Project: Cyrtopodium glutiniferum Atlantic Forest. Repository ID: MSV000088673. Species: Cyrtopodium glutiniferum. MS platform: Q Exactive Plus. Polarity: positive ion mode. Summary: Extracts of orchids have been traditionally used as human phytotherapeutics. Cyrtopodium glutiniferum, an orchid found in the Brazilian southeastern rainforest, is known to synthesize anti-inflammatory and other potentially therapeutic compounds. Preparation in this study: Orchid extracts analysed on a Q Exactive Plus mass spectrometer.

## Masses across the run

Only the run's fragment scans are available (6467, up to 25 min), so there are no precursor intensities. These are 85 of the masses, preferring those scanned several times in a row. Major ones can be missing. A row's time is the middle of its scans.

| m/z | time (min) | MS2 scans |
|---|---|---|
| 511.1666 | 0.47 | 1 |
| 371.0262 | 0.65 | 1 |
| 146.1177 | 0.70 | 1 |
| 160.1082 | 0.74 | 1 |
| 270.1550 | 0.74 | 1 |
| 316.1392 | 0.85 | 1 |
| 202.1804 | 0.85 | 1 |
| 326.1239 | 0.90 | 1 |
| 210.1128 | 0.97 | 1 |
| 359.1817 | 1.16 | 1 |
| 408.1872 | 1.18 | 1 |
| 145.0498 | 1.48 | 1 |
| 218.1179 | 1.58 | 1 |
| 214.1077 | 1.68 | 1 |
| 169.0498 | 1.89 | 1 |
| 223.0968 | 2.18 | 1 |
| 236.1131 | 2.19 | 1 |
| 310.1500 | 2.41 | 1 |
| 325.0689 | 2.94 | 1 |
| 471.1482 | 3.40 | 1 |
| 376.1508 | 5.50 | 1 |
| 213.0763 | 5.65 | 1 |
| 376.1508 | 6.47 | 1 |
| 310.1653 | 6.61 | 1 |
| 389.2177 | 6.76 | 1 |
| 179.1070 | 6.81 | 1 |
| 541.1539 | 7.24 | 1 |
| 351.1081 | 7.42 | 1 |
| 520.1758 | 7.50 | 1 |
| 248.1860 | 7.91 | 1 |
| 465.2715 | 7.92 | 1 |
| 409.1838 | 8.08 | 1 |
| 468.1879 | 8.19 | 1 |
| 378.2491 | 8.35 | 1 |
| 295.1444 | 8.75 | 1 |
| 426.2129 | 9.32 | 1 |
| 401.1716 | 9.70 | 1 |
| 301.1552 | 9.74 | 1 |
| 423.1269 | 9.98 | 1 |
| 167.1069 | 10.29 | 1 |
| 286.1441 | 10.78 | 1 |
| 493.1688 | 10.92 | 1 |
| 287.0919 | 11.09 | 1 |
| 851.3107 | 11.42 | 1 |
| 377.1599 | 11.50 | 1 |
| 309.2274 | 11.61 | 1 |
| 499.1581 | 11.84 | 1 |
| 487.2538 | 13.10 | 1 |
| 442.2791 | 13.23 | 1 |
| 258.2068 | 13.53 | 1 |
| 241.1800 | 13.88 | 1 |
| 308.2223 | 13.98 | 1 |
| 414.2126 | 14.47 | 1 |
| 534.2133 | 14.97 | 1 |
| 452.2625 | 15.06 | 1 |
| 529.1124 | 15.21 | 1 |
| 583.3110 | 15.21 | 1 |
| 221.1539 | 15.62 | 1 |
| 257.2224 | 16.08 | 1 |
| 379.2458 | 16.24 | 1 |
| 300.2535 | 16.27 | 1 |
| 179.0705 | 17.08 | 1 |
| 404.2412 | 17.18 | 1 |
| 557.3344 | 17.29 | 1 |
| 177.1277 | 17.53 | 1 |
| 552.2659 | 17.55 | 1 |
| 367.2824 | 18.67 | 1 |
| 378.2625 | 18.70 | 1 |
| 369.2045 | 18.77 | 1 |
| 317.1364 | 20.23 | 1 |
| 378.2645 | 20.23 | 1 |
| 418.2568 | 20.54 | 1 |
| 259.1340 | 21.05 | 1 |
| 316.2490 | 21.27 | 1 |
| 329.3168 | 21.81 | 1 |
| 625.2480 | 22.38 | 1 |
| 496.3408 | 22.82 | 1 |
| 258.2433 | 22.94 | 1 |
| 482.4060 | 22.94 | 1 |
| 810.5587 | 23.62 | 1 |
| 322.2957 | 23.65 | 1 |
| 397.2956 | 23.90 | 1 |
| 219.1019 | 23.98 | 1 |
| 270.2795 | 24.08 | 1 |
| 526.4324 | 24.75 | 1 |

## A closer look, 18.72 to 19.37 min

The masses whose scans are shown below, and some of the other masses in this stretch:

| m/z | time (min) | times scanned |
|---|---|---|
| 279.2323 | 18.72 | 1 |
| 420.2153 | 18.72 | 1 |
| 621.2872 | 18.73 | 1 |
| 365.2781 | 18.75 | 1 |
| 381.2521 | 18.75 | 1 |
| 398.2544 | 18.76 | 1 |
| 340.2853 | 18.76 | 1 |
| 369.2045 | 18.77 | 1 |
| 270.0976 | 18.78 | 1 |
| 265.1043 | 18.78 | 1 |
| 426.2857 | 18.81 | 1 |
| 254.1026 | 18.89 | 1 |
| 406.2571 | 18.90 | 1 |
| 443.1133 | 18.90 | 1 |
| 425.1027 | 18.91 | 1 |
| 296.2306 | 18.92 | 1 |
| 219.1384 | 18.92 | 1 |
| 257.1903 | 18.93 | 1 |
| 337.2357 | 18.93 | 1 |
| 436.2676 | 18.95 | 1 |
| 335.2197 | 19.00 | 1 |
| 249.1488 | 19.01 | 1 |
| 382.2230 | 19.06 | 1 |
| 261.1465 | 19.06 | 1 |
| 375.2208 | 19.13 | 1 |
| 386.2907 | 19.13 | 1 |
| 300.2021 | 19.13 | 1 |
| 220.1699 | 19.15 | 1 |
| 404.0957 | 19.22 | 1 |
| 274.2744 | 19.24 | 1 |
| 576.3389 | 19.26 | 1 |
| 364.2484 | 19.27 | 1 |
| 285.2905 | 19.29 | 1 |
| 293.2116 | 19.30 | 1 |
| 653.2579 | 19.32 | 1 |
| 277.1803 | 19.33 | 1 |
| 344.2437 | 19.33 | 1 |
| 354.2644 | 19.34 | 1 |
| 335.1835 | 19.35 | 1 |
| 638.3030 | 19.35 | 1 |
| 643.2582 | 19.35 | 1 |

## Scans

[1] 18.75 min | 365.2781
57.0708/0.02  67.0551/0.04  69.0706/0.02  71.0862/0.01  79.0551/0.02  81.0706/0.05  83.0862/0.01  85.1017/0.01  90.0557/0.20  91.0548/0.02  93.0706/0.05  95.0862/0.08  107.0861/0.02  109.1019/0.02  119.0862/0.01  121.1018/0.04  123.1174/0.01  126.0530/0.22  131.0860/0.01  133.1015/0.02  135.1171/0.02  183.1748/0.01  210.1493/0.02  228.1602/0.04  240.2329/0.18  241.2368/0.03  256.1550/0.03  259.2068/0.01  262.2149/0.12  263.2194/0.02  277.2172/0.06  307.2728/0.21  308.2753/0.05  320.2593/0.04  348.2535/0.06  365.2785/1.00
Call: Likely Lauramidopropyl betaine, CCCCCCCCCCCC(=O)NCCC[N+](C)(C)CC(=O)[O-] or a close isomer (C19H38N2O3, [M+Na]+).
Peaks:
- 365.2785: C19H38N2NaO3+ precursor
- 348.2535: C19H35NNaO3+
- 307.2728: C17H36N2NaO+
- 277.2172: C18H29O2+
- 262.2149: C15H29NNaO+
- 259.2068: C18H27O+
- 240.2329: C15H30NO+
- 228.1602: C12H22NO3+
- 210.1493: C12H20NO2+
- 183.1748: C12H23O+
- 135.1171: C10H15+
- 133.1015: C10H13+
- 131.0860: C10H11+
- 126.0530: C4H9NNaO2+
- 123.1174: C9H15+
- 121.1018: C9H13+
- 119.0862: C9H11+
- 109.1019: C8H13+
- 107.0861: C8H11+
- 95.0862: C7H11+
- 93.0706: C7H9+
- 91.0548: C7H7+
- 90.0557: C3H8NO2+
- 85.1017: C6H13+
- 83.0862: C6H11+
- 81.0706: C6H9+
- 79.0551: C6H7+
- 71.0862: C5H11+
- 69.0706: C5H9+
- 67.0551: C5H7+
- 57.0708: C4H9+

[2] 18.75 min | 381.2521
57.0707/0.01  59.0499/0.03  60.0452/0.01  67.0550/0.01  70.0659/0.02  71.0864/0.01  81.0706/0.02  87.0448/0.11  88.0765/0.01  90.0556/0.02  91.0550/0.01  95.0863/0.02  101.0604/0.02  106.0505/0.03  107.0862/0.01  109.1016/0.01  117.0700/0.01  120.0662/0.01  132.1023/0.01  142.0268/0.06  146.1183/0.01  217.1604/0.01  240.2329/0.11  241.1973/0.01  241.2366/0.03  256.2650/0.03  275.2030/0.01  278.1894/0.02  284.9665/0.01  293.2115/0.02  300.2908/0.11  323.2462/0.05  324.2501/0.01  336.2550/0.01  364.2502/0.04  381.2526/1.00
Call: Appears at about the same time as scan 1, and together they fit one molecule, C19H38N2O3, as [M+Na]+ there and [M+K]+ here. From this scan alone: Losses from the precursor: C2H8NO4P to 240.2329. Small ions: 146.1183 C7H16NO2+, 132.1023 C6H14NO2+, 109.1016 C8H13+, 107.0862 C8H11+, 106.0505 C3H8NO3+, 101.0604 C5H9O2+, 95.0863 C7H11+, 90.0556 C3H8NO2+, 88.0765 C4H10NO+, 87.0448 C4H7O2+, 81.0706 C6H9+, 70.0659 C4H8N+, 67.0550 C5H7+. Often a marker: 70.0659 (proline immonium); isomers are possible.

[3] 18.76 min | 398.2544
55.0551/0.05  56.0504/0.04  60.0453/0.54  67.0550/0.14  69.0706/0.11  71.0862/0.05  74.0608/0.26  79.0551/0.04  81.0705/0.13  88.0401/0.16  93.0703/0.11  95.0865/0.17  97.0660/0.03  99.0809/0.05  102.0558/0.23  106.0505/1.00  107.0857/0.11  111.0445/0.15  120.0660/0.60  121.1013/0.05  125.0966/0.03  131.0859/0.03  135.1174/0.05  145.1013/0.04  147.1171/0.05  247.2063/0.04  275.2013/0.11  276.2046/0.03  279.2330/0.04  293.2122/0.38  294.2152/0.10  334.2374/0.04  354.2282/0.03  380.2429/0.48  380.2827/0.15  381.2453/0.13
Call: C21H36NO6+; most likely C21H35NO6 as [M+H]+. No structure assigned.
Peaks:
- 293.2122: C18H29O3+
- 275.2013: C18H27O2+
- 147.1171: C11H15+
- 145.1013: C11H13+
- 135.1174: C10H15+
- 121.1013: C9H13+
- 120.0660: C4H10NO3+
- 111.0445: C6H7O2+
- 107.0857: C8H11+
- 106.0505: C3H8NO3+
- 102.0558: C4H8NO2+
- 99.0809: C6H11O+
- 95.0865: C7H11+
- 93.0703: C7H9+
- 88.0401: C3H6NO2+
- 81.0705: C6H9+
- 79.0551: C6H7+
- 74.0608: C3H8NO+
- 71.0862: C5H11+
- 69.0706: C5H9+
- 67.0550: C5H7+
- 60.0453: C2H6NO+
- 56.0504: C3H6N+
- 55.0551: C4H7+

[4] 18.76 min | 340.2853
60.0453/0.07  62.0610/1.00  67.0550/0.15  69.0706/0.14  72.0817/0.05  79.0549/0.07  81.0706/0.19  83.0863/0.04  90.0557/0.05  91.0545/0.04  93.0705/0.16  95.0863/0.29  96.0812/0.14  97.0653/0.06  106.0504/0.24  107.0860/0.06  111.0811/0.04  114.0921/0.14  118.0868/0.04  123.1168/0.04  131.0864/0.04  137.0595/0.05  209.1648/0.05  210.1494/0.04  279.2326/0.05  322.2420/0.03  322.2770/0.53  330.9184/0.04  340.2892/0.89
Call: Losses from the precursor: H2O to 322.2770. Small ions: 114.0921 C6H12NO+, 107.0860 C8H11+, 106.0504 C3H8NO3+, 97.0653 C6H9O+, 96.0812 C6H10N+, 95.0863 C7H11+, 93.0705 C7H9+, 90.0557 C3H8NO2+, 81.0706 C6H9+, 79.0549 C6H7+, 69.0706 C5H9+, 67.0550 C5H7+.

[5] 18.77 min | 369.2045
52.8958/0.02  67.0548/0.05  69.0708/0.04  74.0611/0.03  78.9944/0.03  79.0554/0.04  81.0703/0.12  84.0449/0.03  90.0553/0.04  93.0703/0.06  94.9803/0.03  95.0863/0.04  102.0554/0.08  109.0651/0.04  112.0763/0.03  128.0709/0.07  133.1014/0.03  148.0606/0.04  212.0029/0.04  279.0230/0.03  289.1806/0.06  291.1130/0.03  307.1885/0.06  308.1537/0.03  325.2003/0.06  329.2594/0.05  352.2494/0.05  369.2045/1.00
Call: Tentative composition C21H30NaO4+. A better scan would help confirm this.

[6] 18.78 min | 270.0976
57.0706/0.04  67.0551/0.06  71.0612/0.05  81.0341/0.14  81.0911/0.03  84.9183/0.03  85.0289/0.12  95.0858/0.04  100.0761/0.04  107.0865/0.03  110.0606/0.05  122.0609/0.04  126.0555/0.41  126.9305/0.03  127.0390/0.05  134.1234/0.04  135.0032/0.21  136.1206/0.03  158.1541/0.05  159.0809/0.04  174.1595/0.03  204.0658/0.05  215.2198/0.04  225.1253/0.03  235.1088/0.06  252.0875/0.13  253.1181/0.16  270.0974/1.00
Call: C12H16NO6+; most likely C12H15NO6 as [M+H]+. No structure assigned. A better scan would help confirm this.
Peaks:
- 270.0974: C12H16NO6+ precursor
- 252.0875: C12H14NO5+
- 204.0658: C11H10NO3+
- 159.0809: C11H11O+
- 127.0390: C6H7O3+
- 126.0555: C6H8NO2+
- 122.0609: C7H8NO+
- 110.0606: C6H8NO+
- 107.0865: C8H11+
- 100.0761: C5H10NO+
- 95.0858: C7H11+
- 85.0289: C4H5O2+
- 81.0341: C5H5O+
- 67.0551: C5H7+
- 57.0706: C4H9+

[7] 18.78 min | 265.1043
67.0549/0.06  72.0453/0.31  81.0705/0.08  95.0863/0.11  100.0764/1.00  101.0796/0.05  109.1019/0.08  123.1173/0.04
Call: Small ions: 109.1019 C8H13+, 100.0764 C5H10NO+, 95.0863 C7H11+, 81.0705 C6H9+, 67.0549 C5H7+.

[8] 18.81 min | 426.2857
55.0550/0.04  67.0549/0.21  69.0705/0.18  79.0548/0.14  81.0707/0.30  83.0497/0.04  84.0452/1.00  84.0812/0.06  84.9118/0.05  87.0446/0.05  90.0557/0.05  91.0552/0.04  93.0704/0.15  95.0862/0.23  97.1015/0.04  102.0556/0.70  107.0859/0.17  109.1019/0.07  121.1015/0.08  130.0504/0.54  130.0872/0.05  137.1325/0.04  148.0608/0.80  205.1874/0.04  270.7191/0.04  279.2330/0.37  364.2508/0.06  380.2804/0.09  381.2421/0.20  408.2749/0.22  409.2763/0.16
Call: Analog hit: FA 19:2 amide of glutamic acid | [M+H]+ | delta +1.9793 | +O -CH2. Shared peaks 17, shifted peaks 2. So [M+H]+ of C23H39NO6. The link is tentative.
Peaks:
- 380.2804: C22H38NO4+
- 279.2330: C18H31O2+
- 148.0608: C5H10NO4+
- 137.1325: C10H17+
- 130.0504: C5H8NO3+
- 121.1015: C9H13+
- 109.1019: C8H13+
- 107.0859: C8H11+
- 102.0556: C4H8NO2+
- 97.1015: C7H13+
- 95.0862: C7H11+
- 93.0704: C7H9+
- 91.0552: C7H7+
- 84.0452: C4H6NO+
- 83.0497: C5H7O+
- 81.0707: C6H9+
- 79.0548: C6H7+
- 69.0705: C5H9+
- 67.0549: C5H7+
- 55.0550: C4H7+

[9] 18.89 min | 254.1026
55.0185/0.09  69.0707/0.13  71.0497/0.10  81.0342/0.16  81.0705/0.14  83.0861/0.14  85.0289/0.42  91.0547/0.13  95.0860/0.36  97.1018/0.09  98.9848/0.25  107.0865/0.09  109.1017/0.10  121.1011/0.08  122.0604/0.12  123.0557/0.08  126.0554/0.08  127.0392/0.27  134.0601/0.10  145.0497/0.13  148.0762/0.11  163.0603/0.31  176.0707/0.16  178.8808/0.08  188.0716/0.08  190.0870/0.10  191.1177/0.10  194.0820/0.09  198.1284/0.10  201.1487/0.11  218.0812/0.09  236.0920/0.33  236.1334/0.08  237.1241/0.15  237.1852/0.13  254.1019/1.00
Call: Losses from the precursor: H2O to 236.0920, 2 H2O to 218.0812, CH2O2 + H2O to 190.0870, C5H8O4 to 122.0604. Formula candidates: C12H16NO5+, score 0.84. If right, neutral C12H15NO5, [M+H]+. If C12H16NO5+: peaks explained: 236.0920 C12H14NO4+, 218.0812 C12H12NO3+, 194.0820 C10H12NO3+, 190.0870 C11H12NO2+, 188.0716 C11H10NO2+, 176.0707 C10H10NO2+, 163.0603 C6H11O5+, 148.0762 C9H10NO+, 145.0497 C6H9O4+, 134.0601 C8H8NO+, 127.0392 C6H7O3+, 126.0554 C6H8NO2+, 122.0604 C7H8NO+, 121.1011 C9H13+, 109.1017 C8H13+, 107.0865 C8H11+, 97.1018 C7H13+, 95.0860 C7H11+, 91.0547 C7H7+, 85.0289 C4H5O2+, 83.0861 C6H11+, 81.0705 C6H9+, 81.0342 C5H5O+, 71.0497 C4H7O+, 69.0707 C5H9+, 55.0185 C3H3O+.

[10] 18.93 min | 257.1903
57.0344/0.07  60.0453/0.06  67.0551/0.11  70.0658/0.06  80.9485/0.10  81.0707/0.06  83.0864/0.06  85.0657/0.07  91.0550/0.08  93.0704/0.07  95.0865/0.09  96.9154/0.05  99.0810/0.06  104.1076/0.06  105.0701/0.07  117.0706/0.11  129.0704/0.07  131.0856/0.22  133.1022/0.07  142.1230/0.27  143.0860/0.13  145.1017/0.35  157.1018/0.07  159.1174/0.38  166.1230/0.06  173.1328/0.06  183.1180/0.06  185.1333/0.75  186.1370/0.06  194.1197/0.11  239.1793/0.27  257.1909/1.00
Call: Ion formula C18H25O+; adduct and structure open.
Peaks:
- 257.1909: C18H25O+ precursor
- 185.1333: C14H17+
- 183.1180: C14H15+
- 173.1328: C13H17+
- 159.1174: C12H15+
- 157.1018: C12H13+
- 145.1017: C11H13+
- 143.0860: C11H11+
- 133.1022: C10H13+
- 131.0856: C10H11+
- 129.0704: C10H9+
- 117.0706: C9H9+
- 105.0701: C8H9+
- 99.0810: C6H11O+
- 95.0865: C7H11+
- 93.0704: C7H9+
- 91.0550: C7H7+
- 85.0657: C5H9O+
- 83.0864: C6H11+
- 81.0707: C6H9+
- 67.0551: C5H7+
- 57.0344: C3H5O+

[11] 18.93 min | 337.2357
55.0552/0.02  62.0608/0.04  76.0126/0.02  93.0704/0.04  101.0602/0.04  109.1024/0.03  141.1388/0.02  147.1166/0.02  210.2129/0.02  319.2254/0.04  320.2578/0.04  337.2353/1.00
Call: Tentative composition C18H34NaO4+. Another ion of the same compound would help confirm this.
Peaks:
- 337.2353: C18H34NaO4+ precursor
- 319.2254: C18H32NaO3+
- 147.1166: C11H15+
- 109.1024: C8H13+
- 101.0602: C5H9O2+
- 93.0704: C7H9+
- 55.0552: C4H7+

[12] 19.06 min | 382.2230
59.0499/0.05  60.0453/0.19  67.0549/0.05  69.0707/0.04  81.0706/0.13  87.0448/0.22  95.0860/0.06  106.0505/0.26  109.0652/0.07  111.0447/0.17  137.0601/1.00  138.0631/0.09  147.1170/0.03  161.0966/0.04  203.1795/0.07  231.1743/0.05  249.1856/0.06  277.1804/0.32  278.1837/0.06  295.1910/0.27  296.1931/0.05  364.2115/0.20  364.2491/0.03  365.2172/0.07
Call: Ion formula C20H32NO6+; adduct and structure open.
Peaks:
- 295.1910: C17H27O4+
- 277.1804: C17H25O3+
- 249.1856: C16H25O2+
- 203.1795: C15H23+
- 161.0966: C11H13O+
- 137.0601: C8H9O2+
- 111.0447: C6H7O2+
- 109.0652: C7H9O+
- 106.0505: C3H8NO3+
- 95.0860: C7H11+
- 87.0448: C4H7O2+
- 81.0706: C6H9+
- 69.0707: C5H9+
- 67.0549: C5H7+
- 60.0453: C2H6NO+
- 59.0499: C3H7O+

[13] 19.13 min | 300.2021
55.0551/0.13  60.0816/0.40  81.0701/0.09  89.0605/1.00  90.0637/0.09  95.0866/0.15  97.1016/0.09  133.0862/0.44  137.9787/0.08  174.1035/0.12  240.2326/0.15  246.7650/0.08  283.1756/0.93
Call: Ion formula C12H30NO7+; adduct and structure open.
Peaks:
- 283.1756: C12H27O7+
- 133.0862: C6H13O3+
- 97.1016: C7H13+
- 95.0866: C7H11+
- 89.0605: C4H9O2+
- 81.0701: C6H9+
- 55.0551: C4H7+

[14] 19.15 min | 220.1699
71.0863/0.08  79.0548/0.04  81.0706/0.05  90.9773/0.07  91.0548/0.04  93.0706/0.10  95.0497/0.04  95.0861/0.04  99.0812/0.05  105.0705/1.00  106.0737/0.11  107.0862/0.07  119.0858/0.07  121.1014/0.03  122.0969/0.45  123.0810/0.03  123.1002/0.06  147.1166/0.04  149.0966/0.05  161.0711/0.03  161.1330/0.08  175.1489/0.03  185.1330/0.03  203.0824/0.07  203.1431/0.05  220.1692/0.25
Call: C14H22NO+; most likely C14H21NO as [M+H]+. No structure assigned. Class: Fatty Acyls.
Candidates for C14H21NO [M+H]+, with the chance of each:
- Phenylethylamide 219.2, CCCCCC(=O)NCCc1ccccc1, p=0.13
- other, p=0.87
Peaks:
- 220.1692: C14H22NO+ precursor
- 203.1431: C14H19O+
- 161.1330: C12H17+
- 149.0966: C10H13O+
- 122.0969: C8H12N+
- 119.0858: C9H11+
- 107.0862: C8H11+
- 105.0705: C8H9+
- 99.0812: C6H11O+
- 95.0861: C7H11+
- 93.0706: C7H9+
- 91.0548: C7H7+
- 81.0706: C6H9+
- 79.0548: C6H7+
- 71.0863: C5H11+

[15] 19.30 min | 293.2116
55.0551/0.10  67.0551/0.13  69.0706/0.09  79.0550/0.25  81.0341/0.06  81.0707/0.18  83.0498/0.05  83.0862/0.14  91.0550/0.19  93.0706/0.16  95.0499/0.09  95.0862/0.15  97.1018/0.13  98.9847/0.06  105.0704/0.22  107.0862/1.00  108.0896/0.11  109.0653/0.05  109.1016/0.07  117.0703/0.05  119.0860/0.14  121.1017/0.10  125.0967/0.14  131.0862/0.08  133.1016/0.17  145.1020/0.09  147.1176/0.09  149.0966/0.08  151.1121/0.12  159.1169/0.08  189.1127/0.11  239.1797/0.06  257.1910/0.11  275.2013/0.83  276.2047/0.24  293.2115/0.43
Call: Ion formula C18H29O3+; adduct and structure open.
Peaks:
- 293.2115: C18H29O3+ precursor
- 275.2013: C18H27O2+
- 257.1910: C18H25O+
- 239.1797: C18H23+
- 159.1169: C12H15+
- 151.1121: C10H15O+
- 149.0966: C10H13O+
- 147.1176: C11H15+
- 145.1020: C11H13+
- 133.1016: C10H13+
- 131.0862: C10H11+
- 125.0967: C8H13O+
- 121.1017: C9H13+
- 119.0860: C9H11+
- 117.0703: C9H9+
- 109.1016: C8H13+
- 109.0653: C7H9O+
- 107.0862: C8H11+
- 105.0704: C8H9+
- 97.1018: C7H13+
- 95.0862: C7H11+
- 95.0499: C6H7O+
- 93.0706: C7H9+
- 91.0550: C7H7+
- 83.0862: C6H11+
- 83.0498: C5H7O+
- 81.0707: C6H9+
- 81.0341: C5H5O+
- 79.0550: C6H7+
- 69.0706: C5H9+
- 67.0551: C5H7+
- 55.0551: C4H7+

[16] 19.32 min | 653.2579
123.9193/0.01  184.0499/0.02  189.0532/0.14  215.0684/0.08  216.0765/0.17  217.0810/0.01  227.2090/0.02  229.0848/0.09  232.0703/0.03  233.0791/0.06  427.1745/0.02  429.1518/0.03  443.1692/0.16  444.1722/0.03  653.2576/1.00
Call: C33H42NaO12+; most likely C33H42O12 as [M+Na]+. No structure assigned.
Peaks:
- 653.2576: C33H42NaO12+ precursor
- 443.1692: C22H28NaO8+
- 427.1745: C22H28NaO7+
- 233.0791: C11H14NaO4+
- 229.0848: C12H14NaO3+
- 216.0765: C11H13NaO3+•
- 215.0684: C11H12NaO3+
- 189.0532: C9H10NaO3+
- 184.0499: C10H9NaO2+•

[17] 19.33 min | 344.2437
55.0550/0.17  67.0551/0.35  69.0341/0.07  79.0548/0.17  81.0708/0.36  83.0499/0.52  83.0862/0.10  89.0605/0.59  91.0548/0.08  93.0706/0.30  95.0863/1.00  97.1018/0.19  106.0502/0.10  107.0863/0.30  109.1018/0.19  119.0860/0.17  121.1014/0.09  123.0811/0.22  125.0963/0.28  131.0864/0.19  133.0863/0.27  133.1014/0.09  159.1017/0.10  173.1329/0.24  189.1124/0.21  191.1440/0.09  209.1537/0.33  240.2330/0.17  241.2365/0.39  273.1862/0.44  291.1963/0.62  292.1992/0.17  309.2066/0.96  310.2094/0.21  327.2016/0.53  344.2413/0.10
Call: C18H34NO5+; most likely C18H30O5 as [M+NH4]+. No structure assigned.
Peaks:
- 344.2413: C18H34NO5+ precursor
- 309.2066: C18H29O4+
- 291.1963: C18H27O3+
- 273.1862: C18H25O2+
- 240.2330: C15H30NO+
- 209.1537: C13H21O2+
- 189.1124: C9H17O4+
- 173.1329: C13H17+
- 159.1017: C8H15O3+
- 133.1014: C10H13+
- 131.0864: C10H11+
- 125.0963: C8H13O+
- 123.0811: C8H11O+
- 121.1014: C9H13+
- 119.0860: C9H11+
- 109.1018: C8H13+
- 107.0863: C8H11+
- 97.1018: C7H13+
- 95.0863: C7H11+
- 93.0706: C7H9+
- 91.0548: C7H7+
- 83.0862: C6H11+
- 83.0499: C5H7O+
- 81.0708: C6H9+
- 79.0548: C6H7+
- 69.0341: C4H5O+
- 67.0551: C5H7+
- 55.0550: C4H7+

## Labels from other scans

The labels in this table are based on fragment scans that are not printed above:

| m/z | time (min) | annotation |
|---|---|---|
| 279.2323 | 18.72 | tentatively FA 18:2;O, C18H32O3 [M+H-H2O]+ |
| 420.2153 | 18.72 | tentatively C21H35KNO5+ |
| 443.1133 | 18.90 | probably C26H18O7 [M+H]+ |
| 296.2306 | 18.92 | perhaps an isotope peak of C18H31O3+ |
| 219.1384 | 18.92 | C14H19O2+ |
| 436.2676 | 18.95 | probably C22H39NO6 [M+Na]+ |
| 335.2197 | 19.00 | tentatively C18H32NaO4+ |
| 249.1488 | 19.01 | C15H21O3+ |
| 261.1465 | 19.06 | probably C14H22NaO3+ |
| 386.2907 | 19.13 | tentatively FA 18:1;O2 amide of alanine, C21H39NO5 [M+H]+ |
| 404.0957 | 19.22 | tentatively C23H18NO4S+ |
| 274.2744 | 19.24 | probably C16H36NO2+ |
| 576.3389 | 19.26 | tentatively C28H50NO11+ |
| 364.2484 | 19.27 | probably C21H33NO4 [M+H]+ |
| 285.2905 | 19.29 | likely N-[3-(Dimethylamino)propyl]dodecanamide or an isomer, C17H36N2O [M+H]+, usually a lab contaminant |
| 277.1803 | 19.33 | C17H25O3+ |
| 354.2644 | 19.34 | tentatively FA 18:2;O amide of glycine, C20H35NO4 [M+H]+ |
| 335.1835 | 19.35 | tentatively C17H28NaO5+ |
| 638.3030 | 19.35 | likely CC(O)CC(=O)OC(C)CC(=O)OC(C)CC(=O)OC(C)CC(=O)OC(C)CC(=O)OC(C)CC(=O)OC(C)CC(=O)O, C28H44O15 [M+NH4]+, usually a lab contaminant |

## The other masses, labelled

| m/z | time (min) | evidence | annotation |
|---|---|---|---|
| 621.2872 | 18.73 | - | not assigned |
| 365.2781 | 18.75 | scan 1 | likely Lauramidopropyl betaine or an isomer, C19H38N2O3 [M+Na]+, usually a lab contaminant |
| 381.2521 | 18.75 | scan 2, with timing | probably [M+K]+ of the molecule that gives 365.2781 (likely Lauramidopropyl betaine or an isomer), usually a lab contaminant |
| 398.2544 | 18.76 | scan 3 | probably C21H35NO6 [M+H]+ |
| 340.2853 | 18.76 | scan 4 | not assigned |
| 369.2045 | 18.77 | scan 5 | tentatively C21H30NaO4+ |
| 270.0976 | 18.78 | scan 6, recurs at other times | probably C12H15NO6 [M+H]+ (perhaps background, or a peak's tail) |
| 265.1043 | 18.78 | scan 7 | not assigned |
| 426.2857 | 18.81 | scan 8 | probably C23H39NO6 [M+H]+ |
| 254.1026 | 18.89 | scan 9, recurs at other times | not assigned (perhaps background, or a peak's tail) |
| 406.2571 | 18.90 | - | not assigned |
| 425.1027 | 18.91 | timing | probably [M+H-H2O]+ of the molecule that gives 443.1133 (C26H18O7) |
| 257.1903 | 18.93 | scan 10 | C18H25O+ |
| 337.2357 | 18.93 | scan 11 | tentatively C18H34NaO4+ |
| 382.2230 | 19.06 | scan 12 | C20H32NO6+ |
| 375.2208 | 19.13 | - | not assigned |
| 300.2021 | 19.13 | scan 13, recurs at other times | C12H30NO7+ (perhaps background, or a peak's tail) |
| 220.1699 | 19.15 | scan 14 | probably C14H21NO [M+H]+ |
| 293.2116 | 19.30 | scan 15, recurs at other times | C18H29O3+ (perhaps background, or a peak's tail) |
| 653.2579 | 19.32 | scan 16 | probably C33H42O12 [M+Na]+ |
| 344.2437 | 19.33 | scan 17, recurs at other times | probably C18H30O5 [M+NH4]+ (perhaps background, or a peak's tail) |
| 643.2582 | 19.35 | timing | probably [M+Na]+ of the molecule that gives 638.3030 (C28H44O15), usually a lab contaminant |

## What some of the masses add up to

- At 18.75 min, 2 masses probably come from one molecule, likely Lauramidopropyl betaine or an isomer (C19H38N2O3), usually a lab contaminant: 365.2781 [M+Na]+ and 381.2521 [M+K]+.
- At 18.90 min, 2 masses probably come from one molecule, C26H18O7: 443.1133 [M+H]+ and 425.1027 [M+H-H2O]+.
- At 19.35 min, 2 masses probably come from one molecule, likely CC(O)CC(=O)OC(C)CC(=O)OC(C)CC(=O)OC(C)CC(=O)OC(C)CC(=O)OC(C)CC(=O)OC(C)CC(=O)O (C28H44O15), usually a lab contaminant: 638.3030 [M+NH4]+ and 643.2582 [M+Na]+.